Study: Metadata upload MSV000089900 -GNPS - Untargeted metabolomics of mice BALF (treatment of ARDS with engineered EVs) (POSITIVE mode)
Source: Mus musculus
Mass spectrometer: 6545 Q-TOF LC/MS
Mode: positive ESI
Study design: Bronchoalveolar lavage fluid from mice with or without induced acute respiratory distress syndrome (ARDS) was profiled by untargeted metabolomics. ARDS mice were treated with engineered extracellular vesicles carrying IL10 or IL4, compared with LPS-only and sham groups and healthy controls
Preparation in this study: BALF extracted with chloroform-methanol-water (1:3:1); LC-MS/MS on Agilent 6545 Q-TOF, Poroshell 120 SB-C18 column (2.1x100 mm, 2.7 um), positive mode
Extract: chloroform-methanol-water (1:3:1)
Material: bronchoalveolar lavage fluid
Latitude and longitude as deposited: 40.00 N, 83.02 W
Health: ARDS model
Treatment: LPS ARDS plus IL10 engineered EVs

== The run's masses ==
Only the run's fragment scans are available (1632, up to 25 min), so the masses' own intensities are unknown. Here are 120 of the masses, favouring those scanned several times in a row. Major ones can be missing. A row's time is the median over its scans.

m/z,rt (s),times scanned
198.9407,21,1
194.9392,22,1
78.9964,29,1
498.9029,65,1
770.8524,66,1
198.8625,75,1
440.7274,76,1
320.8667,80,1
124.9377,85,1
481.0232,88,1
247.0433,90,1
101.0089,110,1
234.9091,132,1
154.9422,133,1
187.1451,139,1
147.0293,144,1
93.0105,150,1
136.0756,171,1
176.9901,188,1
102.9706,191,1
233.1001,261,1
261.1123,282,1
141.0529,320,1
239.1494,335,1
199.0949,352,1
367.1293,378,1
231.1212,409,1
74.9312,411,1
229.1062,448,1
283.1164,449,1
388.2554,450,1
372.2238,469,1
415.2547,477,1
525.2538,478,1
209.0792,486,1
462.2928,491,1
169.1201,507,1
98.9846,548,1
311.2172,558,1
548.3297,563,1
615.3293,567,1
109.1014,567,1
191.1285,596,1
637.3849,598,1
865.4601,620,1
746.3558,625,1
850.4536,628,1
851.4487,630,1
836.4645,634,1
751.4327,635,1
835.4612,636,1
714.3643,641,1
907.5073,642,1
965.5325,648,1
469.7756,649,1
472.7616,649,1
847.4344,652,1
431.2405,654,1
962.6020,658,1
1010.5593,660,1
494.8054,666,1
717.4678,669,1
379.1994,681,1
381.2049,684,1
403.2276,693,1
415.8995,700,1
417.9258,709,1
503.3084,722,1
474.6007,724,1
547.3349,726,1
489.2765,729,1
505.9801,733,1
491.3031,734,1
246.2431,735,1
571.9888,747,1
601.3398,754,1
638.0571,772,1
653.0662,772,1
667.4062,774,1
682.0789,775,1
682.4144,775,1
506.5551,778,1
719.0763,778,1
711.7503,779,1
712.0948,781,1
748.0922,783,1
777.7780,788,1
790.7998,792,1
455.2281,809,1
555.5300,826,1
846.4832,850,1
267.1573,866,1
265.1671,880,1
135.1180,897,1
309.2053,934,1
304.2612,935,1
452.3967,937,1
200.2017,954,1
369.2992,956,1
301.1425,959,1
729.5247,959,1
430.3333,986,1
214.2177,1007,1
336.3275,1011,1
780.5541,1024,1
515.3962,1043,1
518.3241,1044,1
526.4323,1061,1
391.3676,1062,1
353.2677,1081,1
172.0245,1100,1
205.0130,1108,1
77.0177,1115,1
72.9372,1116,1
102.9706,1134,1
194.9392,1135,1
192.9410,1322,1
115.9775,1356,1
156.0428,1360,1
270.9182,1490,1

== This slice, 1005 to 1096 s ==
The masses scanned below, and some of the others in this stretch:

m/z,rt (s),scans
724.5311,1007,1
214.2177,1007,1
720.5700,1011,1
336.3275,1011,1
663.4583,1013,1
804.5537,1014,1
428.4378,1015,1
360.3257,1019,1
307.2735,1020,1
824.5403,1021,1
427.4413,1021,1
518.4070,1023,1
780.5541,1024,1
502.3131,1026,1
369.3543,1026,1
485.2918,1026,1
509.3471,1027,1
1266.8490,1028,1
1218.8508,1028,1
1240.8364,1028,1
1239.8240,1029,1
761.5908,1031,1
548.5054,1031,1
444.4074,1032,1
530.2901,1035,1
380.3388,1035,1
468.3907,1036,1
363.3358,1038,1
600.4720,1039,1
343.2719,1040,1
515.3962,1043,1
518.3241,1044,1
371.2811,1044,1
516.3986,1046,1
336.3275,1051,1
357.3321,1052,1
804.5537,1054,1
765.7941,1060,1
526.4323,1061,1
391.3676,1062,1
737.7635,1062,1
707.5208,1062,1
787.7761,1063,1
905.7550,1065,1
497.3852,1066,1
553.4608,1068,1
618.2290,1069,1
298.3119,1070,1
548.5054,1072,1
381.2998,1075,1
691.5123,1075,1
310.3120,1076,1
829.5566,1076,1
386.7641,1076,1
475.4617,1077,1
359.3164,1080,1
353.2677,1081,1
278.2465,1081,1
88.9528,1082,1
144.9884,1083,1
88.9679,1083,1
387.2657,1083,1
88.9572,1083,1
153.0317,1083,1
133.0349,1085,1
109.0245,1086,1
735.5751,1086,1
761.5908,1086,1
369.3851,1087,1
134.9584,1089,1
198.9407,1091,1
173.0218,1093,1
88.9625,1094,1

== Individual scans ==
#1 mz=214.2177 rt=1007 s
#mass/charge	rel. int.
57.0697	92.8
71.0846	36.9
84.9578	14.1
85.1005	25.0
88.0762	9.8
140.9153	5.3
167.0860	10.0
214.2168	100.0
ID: Likely formula C13H27NO ([M+H]+, ion C13H28NO+).
Fragment ions:
57.0697: C4H9+
71.0846: C5H11+
85.1005: C6H13+
88.0762: C4H10NO+
214.2168: precursor

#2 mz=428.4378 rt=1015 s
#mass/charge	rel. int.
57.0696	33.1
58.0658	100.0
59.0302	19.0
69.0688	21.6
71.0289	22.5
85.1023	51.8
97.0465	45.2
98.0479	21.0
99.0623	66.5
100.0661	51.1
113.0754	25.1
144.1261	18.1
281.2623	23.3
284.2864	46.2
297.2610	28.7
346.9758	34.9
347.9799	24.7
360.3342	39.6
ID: No formula scored well. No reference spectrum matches.

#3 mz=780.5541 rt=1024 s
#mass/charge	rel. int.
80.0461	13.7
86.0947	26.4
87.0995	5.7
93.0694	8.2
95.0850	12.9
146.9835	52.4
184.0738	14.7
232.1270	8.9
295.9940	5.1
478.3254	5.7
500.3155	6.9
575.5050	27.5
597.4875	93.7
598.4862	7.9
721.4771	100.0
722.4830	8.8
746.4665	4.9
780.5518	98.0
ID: Likely formula C42H80NO8P ([M+Na]+, ion C42H80NNaO8P+). Class: Glycerophospholipids.
Fragment ions:
80.0461: C3H7NNa+
93.0694: C7H9+
95.0850: C7H11+
478.3254: C22H50NNaO6P+
721.4771: C39H71NaO8P+ loss of C3H9N
780.5518: precursor

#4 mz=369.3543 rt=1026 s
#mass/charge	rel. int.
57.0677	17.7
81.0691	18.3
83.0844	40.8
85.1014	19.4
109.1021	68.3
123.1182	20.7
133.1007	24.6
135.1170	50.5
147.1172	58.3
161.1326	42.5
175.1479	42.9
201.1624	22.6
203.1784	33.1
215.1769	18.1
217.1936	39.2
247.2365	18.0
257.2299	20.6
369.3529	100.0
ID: Tentative composition C27H45+.
Fragment ions:
81.0691: C6H9+
85.1014: C6H13+
109.1021: C8H13+
123.1182: C9H15+
133.1007: C10H13+
135.1170: C10H15+
147.1172: C11H15+
161.1326: C12H17+
175.1479: C13H19+
203.1784: C15H23+
369.3529: precursor

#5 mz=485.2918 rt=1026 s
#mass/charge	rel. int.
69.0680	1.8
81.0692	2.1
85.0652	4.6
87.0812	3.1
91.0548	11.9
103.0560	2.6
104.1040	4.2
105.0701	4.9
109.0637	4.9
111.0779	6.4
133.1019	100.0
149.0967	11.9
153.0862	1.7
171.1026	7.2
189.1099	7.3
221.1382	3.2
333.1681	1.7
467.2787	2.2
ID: Likely CCCc1ccc(C2OC(C(O)CO)C3OC(c4ccc(CCC)cc4)OC(CCC)C3O2)cc1 (C29H40O6, [M+H]+).
Ranked candidates for C29H40O6 [M+H]+:
CCCc1ccc(C2OC(C(O)CO)C3OC(c4ccc(CCC)cc4)OC(CCC)C3O2)cc1 (0.73)
other (0.27)
Fragment ions:
85.0652: C5H9O+
91.0548: C7H7+ benzyl/tropylium
105.0701: C8H9+
133.1019: C10H13+
149.0967: C10H13O+
171.1026: C9H15O3+

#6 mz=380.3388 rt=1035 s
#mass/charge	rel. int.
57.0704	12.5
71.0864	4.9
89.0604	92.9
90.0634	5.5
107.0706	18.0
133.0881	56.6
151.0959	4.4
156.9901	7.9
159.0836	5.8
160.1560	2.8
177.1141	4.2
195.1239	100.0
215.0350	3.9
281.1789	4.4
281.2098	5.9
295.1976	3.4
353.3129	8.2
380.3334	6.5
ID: [M+NH4]+ of C20H42O5; a weak lead is 3,6,9,12-Tetraoxatetracosan-1-ol, CCCCCCCCCCCCOCCOCCOCCOCCO or something close to it.
Fragment ions:
57.0704: C4H9+
71.0864: C5H11+
107.0706: C4H11O3+
151.0959: C6H15O4+
195.1239: C8H19O5+

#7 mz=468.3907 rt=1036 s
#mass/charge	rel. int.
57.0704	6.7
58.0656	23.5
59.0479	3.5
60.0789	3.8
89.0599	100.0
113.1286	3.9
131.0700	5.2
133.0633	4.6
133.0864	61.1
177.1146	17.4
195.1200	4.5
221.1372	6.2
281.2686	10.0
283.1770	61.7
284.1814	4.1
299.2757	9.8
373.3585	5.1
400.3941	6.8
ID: The ion is C24H54NO7+. Class: Organooxygen compounds.
Fragment ions:
57.0704: C4H9+
131.0700: C6H11O3+
283.1770: C12H27O7+

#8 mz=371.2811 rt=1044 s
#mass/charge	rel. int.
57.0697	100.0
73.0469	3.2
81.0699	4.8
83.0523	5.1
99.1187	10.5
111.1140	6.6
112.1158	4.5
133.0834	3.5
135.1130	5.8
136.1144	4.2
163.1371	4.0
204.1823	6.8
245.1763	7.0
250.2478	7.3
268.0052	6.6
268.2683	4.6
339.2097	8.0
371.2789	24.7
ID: Tentative composition C21H39O5+.
Fragment ions:
57.0697: C4H9+
81.0699: C6H9+
245.1763: C13H25O4+
371.2789: precursor

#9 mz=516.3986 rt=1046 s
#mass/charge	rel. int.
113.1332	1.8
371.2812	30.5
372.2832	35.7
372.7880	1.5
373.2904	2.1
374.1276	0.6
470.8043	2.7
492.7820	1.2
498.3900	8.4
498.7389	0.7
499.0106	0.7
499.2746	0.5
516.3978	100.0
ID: Precursor loses H2O to 498.3900. Formula candidates: C32H55NO2P+, score 0.17. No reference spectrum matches.

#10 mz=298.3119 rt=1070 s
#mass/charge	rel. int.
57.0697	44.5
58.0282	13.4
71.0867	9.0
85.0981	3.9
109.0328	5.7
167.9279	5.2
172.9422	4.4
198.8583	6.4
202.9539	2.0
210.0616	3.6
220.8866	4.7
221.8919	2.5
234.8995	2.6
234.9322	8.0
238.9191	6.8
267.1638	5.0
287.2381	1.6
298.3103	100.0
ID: Likely formula C19H39NO ([M+H]+, ion C19H40NO+).
Fragment ions:
57.0697: C4H9+
58.0282: C2H4NO+
71.0867: C5H11+
298.3103: precursor

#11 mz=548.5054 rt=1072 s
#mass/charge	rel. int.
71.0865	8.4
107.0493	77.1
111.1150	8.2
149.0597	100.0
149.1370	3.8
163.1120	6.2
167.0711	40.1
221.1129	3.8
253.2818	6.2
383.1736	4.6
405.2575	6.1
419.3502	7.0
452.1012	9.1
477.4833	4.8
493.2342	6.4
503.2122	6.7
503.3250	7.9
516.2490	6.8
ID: Likely Irganox 1076, CCCCCCCCCCCCCCCCCCOC(=O)CCc1cc(C(C)(C)C)c(O)c(C(C)(C)C)c1 or a close isomer (C35H62O3, [M+NH4]+). This scan alone may not settle the call.
Fragment ions:
71.0865: C5H11+
107.0493: C7H7O+
149.0597: C9H9O2+
163.1120: C11H15O+
167.0711: C9H11O3+
419.3502: C27H47O3+

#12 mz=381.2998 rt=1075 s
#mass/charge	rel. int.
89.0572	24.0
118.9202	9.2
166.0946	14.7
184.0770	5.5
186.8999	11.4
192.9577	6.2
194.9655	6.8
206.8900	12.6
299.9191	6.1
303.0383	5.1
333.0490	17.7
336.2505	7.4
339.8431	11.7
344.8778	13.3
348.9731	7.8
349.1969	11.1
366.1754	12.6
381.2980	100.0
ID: The ion is C21H42NaO4+. This ion alone may not settle the call.

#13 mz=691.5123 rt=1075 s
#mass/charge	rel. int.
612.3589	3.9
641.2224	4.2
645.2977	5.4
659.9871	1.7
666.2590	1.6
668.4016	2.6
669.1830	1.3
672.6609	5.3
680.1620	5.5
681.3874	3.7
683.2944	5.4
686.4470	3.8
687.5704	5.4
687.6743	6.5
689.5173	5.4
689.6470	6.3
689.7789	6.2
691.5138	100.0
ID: Tentative composition C39H72NaO8+. This ion alone may not settle the call.

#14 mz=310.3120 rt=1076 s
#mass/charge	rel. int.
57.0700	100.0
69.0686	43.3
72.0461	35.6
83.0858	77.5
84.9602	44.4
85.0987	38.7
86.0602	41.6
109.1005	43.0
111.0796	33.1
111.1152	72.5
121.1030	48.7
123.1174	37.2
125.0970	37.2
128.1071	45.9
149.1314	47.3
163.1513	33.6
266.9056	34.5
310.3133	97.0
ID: A weak lead: FA 20:1 amide, C20H39NO, [M+H]+.

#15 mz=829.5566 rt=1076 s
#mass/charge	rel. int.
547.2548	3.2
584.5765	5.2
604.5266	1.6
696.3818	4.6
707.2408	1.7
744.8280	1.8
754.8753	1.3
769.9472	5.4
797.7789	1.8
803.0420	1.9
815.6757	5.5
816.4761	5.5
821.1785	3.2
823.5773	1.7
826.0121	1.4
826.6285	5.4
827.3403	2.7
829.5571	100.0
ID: Tentative composition C46H80NNaO8P+. The selected precursor is its M+1 isotope peak.

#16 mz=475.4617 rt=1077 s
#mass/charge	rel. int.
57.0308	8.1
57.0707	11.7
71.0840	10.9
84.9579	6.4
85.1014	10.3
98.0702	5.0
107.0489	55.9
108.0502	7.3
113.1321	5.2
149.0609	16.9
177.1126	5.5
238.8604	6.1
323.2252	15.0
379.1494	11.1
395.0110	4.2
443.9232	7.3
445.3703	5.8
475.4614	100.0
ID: No formula scored well. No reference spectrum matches.

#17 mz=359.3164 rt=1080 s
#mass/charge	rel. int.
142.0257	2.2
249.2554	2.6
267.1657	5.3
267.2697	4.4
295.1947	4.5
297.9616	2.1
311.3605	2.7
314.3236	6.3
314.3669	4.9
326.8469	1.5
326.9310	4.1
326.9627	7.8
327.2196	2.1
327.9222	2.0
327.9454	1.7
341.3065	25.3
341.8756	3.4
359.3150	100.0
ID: A weak lead: MG 18:0, C21H42O4, [M+H]+.

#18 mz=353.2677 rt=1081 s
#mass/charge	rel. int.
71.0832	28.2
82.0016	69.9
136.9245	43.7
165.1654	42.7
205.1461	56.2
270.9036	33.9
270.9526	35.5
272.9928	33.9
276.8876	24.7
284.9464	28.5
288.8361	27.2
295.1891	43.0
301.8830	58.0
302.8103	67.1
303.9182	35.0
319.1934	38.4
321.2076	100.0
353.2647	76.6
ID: No formula scored well. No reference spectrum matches.

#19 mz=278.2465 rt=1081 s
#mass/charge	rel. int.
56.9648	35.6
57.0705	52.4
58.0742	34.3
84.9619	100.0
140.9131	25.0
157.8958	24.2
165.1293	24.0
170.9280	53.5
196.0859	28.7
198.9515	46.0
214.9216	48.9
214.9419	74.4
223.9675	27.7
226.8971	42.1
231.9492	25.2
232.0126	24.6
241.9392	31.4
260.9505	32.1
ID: Tentative composition C16H33NNaO+. This ion alone may not settle the call. Some main peaks are unassigned, so the spectrum may be mixed.

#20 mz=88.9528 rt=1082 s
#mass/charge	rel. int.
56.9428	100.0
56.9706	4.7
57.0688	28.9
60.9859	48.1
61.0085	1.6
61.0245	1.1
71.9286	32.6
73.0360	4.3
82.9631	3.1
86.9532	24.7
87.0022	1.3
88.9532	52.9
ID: Likely inorganic or metal-containing ion.

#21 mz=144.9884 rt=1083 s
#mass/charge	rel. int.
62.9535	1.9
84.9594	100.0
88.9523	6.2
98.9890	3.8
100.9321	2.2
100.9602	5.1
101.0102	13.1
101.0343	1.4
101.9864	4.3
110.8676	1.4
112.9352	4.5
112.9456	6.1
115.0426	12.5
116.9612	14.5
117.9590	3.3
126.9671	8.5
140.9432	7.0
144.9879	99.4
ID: Likely inorganic or metal-containing ion.

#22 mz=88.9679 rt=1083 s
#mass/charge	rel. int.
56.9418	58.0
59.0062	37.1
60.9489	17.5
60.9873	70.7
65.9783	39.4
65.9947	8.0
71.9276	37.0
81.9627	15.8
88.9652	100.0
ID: Likely inorganic or metal-containing ion.

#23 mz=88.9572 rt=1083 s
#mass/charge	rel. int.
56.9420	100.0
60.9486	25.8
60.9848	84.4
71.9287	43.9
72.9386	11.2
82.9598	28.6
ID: Likely inorganic or metal-containing ion.

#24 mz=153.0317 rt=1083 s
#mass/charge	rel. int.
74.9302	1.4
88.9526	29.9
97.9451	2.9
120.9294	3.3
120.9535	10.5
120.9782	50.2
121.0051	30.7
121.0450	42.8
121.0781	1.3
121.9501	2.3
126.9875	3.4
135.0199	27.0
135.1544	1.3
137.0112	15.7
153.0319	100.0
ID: Precursor loses H2O to 135.0199, CH4O to 121.0051. No formula scored well. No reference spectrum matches.

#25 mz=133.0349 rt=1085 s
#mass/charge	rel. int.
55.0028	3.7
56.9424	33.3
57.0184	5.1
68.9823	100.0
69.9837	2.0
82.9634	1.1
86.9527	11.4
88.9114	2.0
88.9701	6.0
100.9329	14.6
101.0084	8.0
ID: Reads as magnesium adduct ion (MgC3H9O4+).

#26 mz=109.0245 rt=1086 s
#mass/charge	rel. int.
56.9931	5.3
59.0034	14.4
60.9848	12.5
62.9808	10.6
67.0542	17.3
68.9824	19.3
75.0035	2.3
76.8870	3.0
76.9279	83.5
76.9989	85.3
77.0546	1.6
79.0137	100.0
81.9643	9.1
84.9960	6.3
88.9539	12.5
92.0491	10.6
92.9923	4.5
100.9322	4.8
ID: Precursor loses CH2O to 79.0137, CH4O to 76.9989. No formula scored well. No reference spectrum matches.

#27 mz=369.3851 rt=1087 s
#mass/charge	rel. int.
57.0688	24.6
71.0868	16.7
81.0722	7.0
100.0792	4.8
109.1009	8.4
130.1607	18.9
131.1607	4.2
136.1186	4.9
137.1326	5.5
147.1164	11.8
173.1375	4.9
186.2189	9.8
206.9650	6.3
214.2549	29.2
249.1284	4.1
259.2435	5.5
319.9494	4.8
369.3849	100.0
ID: Tentative composition C23H49N2O+.
Ranked candidates for C23H48N2O [M+H]+:
Stearamidopropyl dimethylamine, CCCCCCCCCCCCCCCCCC(=O)NCCCN(C)C (0.06)
1-octyl-3-tetradecylurea, CCCCCCCCCCCCCCNC(=O)NCCCCCCCC (0.04)
other (0.90)
Fragment ions:
57.0688: C4H9+
71.0868: C5H11+
109.1009: C8H13+
130.1607: C8H20N+
137.1326: C10H17+
147.1164: C11H15+
214.2549: C14H32N+
369.3849: precursor

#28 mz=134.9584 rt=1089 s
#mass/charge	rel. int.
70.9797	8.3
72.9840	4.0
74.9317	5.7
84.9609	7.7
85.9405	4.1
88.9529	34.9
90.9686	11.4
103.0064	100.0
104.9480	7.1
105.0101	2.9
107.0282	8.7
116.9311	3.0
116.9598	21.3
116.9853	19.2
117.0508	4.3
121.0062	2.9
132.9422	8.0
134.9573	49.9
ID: Likely inorganic or metal-containing ion.

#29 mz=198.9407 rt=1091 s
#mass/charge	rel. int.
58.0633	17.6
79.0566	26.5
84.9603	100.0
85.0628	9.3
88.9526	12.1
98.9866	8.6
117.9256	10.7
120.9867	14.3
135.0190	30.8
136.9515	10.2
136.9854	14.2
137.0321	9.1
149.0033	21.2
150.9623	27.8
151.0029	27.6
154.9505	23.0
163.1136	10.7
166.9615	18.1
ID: Precursor loses CO2 to 154.9505. No formula scored well. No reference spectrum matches.

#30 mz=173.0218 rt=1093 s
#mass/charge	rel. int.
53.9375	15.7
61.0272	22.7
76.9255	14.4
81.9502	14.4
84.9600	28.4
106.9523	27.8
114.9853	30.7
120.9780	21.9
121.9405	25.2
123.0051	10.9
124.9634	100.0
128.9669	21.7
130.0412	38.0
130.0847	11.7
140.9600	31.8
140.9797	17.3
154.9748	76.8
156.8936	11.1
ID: Tentative composition C3H10O6P+. This scan alone may not settle the call. Some main peaks are unassigned, so the spectrum may be mixed.

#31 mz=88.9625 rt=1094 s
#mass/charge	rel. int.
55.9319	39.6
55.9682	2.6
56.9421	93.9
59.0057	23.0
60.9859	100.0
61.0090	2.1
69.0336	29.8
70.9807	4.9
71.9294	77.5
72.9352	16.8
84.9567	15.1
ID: Likely inorganic or metal-containing ion.

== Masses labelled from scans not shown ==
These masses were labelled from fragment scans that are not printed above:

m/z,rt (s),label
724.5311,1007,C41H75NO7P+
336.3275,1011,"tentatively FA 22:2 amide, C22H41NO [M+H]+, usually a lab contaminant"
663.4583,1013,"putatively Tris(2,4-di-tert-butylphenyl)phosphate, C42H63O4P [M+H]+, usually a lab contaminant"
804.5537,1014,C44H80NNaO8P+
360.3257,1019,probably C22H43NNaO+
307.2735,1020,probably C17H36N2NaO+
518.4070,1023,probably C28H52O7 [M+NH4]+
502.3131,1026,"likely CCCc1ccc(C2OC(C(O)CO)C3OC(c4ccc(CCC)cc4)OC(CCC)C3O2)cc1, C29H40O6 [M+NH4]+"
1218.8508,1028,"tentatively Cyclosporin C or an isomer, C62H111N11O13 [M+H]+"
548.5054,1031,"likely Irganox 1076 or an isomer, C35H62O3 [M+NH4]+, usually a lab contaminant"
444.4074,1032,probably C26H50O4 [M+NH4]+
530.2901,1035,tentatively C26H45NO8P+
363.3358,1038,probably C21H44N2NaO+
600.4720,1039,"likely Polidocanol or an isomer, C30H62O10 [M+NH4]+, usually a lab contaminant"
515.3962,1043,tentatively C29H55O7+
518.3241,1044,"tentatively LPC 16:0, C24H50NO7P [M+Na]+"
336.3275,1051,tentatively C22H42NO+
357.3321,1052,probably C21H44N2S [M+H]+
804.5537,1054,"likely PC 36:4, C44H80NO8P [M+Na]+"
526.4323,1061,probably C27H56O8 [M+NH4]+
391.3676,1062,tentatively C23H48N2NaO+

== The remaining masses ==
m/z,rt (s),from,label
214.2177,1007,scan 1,probably C13H27NO [M+H]+
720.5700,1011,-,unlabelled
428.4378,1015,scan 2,unlabelled
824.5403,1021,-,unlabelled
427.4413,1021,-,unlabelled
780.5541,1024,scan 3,probably C42H80NO8P [M+Na]+
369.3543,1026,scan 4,tentatively C27H45+
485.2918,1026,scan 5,"likely CCCc1ccc(C2OC(C(O)CO)C3OC(c4ccc(CCC)cc4)OC(CCC)C3O2)cc1, C29H40O6 [M+H]+"
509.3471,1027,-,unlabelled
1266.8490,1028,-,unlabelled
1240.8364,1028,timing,probably [M+Na]+ of the molecule that gives 1218.8508 (tentatively Cyclosporin C or an isomer)
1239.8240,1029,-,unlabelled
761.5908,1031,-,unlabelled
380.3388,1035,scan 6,"tentatively 3,6,9,12-Tetraoxatetracosan-1-ol or an isomer, C20H42O5 [M+NH4]+, usually a lab contaminant"
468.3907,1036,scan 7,C24H54NO7+
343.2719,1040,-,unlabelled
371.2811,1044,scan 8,tentatively C21H39O5+
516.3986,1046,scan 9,unlabelled
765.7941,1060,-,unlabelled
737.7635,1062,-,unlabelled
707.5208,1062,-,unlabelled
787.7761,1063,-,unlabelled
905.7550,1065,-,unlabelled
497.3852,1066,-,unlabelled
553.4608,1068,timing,"probably [M+Na]+ of the molecule that gives 548.5054 (likely Irganox 1076 or an isomer), usually a lab contaminant"
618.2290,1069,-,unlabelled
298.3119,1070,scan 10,probably C19H39NO [M+H]+
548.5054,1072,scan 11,"likely Irganox 1076 or an isomer, C35H62O3 [M+NH4]+, usually a lab contaminant"
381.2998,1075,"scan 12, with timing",probably [M+Na]+ of the molecule that gives 359.3164 (tentatively MG 18:0)
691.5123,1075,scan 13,tentatively C39H72NaO8+
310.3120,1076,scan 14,"tentatively FA 20:1 amide, C20H39NO [M+H]+"
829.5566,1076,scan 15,perhaps an isotope peak of C46H80NNaO8P+
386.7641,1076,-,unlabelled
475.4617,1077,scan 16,unlabelled
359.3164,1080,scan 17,"tentatively MG 18:0, C21H42O4 [M+H]+"
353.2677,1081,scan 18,unlabelled
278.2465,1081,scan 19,tentatively C16H33NNaO+ (the spectrum may be mixed)
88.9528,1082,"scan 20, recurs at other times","probably an inorganic or metal-containing ion (perhaps background, or a peak's tail)"
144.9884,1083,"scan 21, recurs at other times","probably an inorganic or metal-containing ion (perhaps background, or a peak's tail)"
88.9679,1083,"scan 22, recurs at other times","probably an inorganic or metal-containing ion (perhaps background, or a peak's tail)"
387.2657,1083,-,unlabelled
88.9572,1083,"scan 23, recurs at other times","probably an inorganic or metal-containing ion (perhaps background, or a peak's tail)"
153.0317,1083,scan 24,unlabelled
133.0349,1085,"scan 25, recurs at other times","probably a magnesium adduct ion (perhaps background, or a peak's tail)"
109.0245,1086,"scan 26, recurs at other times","unlabelled (perhaps background, or a peak's tail)"
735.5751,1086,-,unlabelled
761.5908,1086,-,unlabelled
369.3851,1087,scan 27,tentatively C23H49N2O+
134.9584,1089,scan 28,probably an inorganic or metal-containing ion
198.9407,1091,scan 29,unlabelled
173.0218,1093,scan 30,tentatively C3H10O6P+ (the spectrum may be mixed)
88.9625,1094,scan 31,probably an inorganic or metal-containing ion

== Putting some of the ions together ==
- At 1028 s, 2 masses probably come from one molecule, tentatively Cyclosporin C or an isomer (C62H111N11O13): 1218.8508 [M+H]+ and 1240.8364 [M+Na]+.
- At 1072 s, 2 masses probably come from one molecule, likely Irganox 1076 or an isomer (C35H62O3), usually a lab contaminant: 548.5054 [M+NH4]+ and 553.4608 [M+Na]+.
- At 1080 s, 2 masses probably come from one molecule, tentatively MG 18:0 (C21H42O4): 359.3164 [M+H]+ and 381.2998 [M+Na]+.